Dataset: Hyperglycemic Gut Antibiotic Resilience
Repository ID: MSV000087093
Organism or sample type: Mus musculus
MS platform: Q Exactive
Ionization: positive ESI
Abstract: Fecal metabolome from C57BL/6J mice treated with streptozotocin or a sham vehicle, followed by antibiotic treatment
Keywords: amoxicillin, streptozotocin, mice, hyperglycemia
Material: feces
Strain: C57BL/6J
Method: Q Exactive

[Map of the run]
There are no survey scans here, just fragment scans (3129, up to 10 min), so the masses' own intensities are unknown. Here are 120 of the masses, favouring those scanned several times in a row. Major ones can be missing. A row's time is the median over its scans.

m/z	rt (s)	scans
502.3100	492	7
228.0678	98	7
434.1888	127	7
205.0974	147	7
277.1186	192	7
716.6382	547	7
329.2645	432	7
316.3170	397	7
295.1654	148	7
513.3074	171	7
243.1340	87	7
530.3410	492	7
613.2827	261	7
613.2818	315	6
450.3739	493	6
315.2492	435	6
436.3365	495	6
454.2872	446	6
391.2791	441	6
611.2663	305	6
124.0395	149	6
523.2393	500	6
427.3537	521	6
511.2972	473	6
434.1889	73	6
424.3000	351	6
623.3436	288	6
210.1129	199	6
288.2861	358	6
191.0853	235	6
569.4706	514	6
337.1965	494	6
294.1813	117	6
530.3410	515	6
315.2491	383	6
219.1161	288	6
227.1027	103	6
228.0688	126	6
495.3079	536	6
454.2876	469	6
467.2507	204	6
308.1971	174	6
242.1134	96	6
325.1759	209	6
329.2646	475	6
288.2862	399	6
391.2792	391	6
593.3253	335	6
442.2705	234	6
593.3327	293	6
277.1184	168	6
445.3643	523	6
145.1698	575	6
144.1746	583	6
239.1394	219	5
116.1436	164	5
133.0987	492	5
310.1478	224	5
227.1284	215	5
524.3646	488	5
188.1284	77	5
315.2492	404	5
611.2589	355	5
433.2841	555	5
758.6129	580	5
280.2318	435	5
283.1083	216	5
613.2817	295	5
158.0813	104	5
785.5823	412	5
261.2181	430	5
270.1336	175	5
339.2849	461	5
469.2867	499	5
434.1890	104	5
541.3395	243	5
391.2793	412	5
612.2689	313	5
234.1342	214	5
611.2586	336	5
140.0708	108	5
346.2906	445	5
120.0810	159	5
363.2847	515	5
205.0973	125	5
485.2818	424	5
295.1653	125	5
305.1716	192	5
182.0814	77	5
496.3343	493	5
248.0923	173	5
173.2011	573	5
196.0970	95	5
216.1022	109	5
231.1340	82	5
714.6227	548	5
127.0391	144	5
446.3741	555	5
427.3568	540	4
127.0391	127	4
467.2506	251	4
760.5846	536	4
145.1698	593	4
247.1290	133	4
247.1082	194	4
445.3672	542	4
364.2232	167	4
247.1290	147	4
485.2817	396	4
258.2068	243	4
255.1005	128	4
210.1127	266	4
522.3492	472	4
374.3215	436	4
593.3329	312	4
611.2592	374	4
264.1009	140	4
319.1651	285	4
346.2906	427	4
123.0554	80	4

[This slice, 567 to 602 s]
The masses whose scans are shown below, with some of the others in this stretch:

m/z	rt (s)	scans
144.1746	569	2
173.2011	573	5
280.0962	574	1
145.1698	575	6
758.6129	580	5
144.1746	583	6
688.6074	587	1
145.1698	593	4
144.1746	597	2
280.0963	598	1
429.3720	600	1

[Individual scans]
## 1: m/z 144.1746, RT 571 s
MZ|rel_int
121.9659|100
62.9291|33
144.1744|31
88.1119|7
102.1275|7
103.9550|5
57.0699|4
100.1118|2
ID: Tentative composition C9H22N+. Much of the strong signal is not assigned to this ion.

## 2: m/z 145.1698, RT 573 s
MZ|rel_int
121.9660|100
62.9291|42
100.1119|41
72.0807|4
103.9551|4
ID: Ion C8H21N2+, likely [M+H]+ of C8H20N2; structure open. Much of the strong signal is not assigned to this ion.

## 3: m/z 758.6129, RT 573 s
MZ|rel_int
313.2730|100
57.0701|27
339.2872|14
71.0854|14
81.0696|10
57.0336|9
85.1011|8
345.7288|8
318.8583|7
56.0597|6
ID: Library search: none. Formula candidates: C43H84NO9+ 0.60. The first would be C43H83NO9 as [M+H]+. If C43H84NO9+: fragment formulas: 339.2872 C21H39O3+, 313.2730 C19H37O3+, 85.1011 C6H13+, 81.0696 C6H9+, 71.0854 C5H11+, 57.0701 C4H9+, 57.0336 C3H5O+.

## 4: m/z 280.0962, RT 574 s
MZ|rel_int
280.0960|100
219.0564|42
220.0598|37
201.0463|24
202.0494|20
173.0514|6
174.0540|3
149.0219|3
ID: Likely calcium adduct ion: CaC11H18N3O3+.

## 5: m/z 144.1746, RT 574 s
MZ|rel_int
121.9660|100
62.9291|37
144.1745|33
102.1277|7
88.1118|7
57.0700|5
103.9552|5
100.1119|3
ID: Tentative composition C9H22N+. Much of the strong signal is not assigned to this ion.

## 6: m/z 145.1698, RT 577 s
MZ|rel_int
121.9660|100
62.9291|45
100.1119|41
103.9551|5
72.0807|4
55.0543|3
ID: Ion C8H21N2+, likely [M+H]+ of C8H20N2; structure open. Much of the strong signal is not assigned to this ion.

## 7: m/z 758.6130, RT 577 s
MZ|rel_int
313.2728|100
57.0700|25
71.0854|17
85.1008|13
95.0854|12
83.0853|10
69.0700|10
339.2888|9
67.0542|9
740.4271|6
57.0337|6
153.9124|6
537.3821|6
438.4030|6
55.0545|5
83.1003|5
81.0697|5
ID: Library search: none. Formula candidates: C43H84NO9+ 0.71. The first would be C43H83NO9 as [M+H]+. If C43H84NO9+: assigned ions: 339.2888 C21H39O3+, 313.2728 C19H37O3+, 95.0854 C7H11+, 85.1008 C6H13+, 83.0853 C6H11+, 81.0697 C6H9+, 71.0854 C5H11+, 69.0700 C5H9+, 67.0542 C5H7+, 57.0700 C4H9+, 57.0337 C3H5O+, 55.0545 C4H7+.

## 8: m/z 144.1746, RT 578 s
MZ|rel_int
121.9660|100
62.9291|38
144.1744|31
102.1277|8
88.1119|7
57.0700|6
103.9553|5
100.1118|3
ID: Tentative composition C9H22N+. Much of the strong signal is not assigned to this ion.

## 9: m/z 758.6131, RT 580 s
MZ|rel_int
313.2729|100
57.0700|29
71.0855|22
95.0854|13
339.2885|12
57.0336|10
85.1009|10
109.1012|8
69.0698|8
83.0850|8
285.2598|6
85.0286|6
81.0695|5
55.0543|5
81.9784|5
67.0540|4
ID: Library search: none. Formula candidates: C43H84NO9+ 0.73. The first would be C43H83NO9 as [M+H]+. If C43H84NO9+: peaks explained: 339.2885 C21H39O3+, 313.2729 C19H37O3+, 109.1012 C8H13+, 95.0854 C7H11+, 85.1009 C6H13+, 85.0286 C4H5O2+, 83.0850 C6H11+, 81.0695 C6H9+, 71.0855 C5H11+, 69.0698 C5H9+, 67.0540 C5H7+, 57.0700 C4H9+, 57.0336 C3H5O+, 55.0543 C4H7+.

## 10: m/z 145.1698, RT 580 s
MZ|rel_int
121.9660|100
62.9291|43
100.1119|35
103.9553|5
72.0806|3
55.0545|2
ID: Ion C8H21N2+, likely [M+H]+ of C8H20N2; structure open. Much of the strong signal is not assigned to this ion.

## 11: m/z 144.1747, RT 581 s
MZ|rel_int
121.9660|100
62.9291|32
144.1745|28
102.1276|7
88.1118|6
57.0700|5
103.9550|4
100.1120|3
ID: Tentative composition C9H22N+. Much of the strong signal is not assigned to this ion.

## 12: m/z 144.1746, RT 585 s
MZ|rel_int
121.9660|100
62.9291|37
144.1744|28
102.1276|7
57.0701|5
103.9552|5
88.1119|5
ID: Tentative composition C9H22N+. Much of the strong signal is not assigned to this ion.

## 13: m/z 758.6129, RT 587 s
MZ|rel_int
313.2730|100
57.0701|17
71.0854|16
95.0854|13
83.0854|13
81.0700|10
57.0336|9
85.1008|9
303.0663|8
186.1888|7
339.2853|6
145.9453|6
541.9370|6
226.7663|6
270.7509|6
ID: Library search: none. Formula candidates: C43H84NO9+ 0.62. The first would be C43H83NO9 as [M+H]+. If C43H84NO9+: fragments: 313.2730 C19H37O3+, 95.0854 C7H11+, 85.1008 C6H13+, 83.0854 C6H11+, 81.0700 C6H9+, 71.0854 C5H11+, 57.0701 C4H9+, 57.0336 C3H5O+.

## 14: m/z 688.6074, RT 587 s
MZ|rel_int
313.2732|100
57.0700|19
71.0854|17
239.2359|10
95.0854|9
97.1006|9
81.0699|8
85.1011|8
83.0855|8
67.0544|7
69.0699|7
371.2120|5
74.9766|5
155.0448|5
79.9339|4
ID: Ion C40H82NO7+, likely [M+NH4]+ of C40H78O7; structure open. Likely class: Glycerolipids.
Annotated peaks:
313.2732 C19H37O3+
239.2359 C16H31O+
97.1006 C7H13+
95.0854 C7H11+
85.1011 C6H13+
83.0855 C6H11+
81.0699 C6H9+
71.0854 C5H11+
69.0699 C5H9+
67.0544 C5H7+
57.0700 C4H9+
Structure candidates for C40H78O7 [M+NH4]+, most likely first:
CCCCCCCCCCCCCCCCCC(=O)OCC(O)COCC(O)COC(=O)CCCCCCCCCCCCCCC (in silico) 0.06
CCCCCCCCCCCCCCCCCC(=O)OCC(COC(=O)CCCCCCCCCCCCCCC)OCC(O)CO 0.04
CCCCCCCCCCCCCCCCCC(=O)OCC(CO)OC(CO)COC(=O)CCCCCCCCCCCCCCC 0.04
something else 0.86

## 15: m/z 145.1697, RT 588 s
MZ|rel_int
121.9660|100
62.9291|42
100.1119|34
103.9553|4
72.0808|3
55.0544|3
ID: Ion C8H21N2+, likely [M+H]+ of C8H20N2; structure open. Much of the strong signal is not assigned to this ion.

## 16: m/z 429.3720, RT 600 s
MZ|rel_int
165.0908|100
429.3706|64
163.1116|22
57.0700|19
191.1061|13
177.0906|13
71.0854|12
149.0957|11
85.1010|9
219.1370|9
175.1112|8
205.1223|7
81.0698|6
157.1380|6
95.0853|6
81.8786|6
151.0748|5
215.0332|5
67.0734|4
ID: Ion formula C29H49O2+; adduct and structure open.
Annotated peaks:
429.3706 C29H49O2+ precursor
219.1370 C14H19O2+
205.1223 C13H17O2+
191.1061 C12H15O2+
177.0906 C11H13O2+
175.1112 C12H15O+
165.0908 C10H13O2+
163.1116 C11H15O+
151.0748 C9H11O2+
149.0957 C10H13O+
95.0853 C7H11+
85.1010 C6H13+
81.0698 C6H9+
71.0854 C5H11+
57.0700 C4H9+
Structure candidates, most likely first:
Cc1c(C)c2c(c(C)c1O)C=CC(C)(CCCC(C)CCCC(C)CCCC(C)C)O2 as [M+H]+ 0.12
Tocopherylquinone, CC1=C(C)C(=O)C(CCC(C)(O)CCCC(C)CCCC(C)CCCC(C)C)=C(C)C1=O as [M+H-H2O]+ 0.09
Cc1c(C)c2c(c(C)c1O)CCC(C)(CCCC(C)CCCC(C)CCCC(C)(C)O)O2 as [M+H-H2O]+ 0.04
13-hydroxy-alpha-tocopherol, Cc1c(C)c2c(c(C)c1O)CCC(C)(CCCC(C)CCCC(C)CCCC(C)CO)O2 as [M+H-H2O]+ 0.03
something else 0.72

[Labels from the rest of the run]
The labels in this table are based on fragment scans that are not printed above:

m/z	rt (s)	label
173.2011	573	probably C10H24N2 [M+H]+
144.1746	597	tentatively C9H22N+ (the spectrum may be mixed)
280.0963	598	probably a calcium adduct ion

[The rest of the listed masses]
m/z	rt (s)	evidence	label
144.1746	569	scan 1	tentatively C9H22N+ (the spectrum may be mixed)
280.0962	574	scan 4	probably a calcium adduct ion
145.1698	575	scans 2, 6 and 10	probably C8H20N2 [M+H]+ (the spectrum may be mixed)
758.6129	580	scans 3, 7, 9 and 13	no label
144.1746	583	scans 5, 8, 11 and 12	tentatively C9H22N+ (the spectrum may be mixed)
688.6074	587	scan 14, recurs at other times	probably C40H78O7 [M+NH4]+ (perhaps background, or a peak's tail)
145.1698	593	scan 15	probably C8H20N2 [M+H]+ (the spectrum may be mixed)
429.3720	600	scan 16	C29H49O2+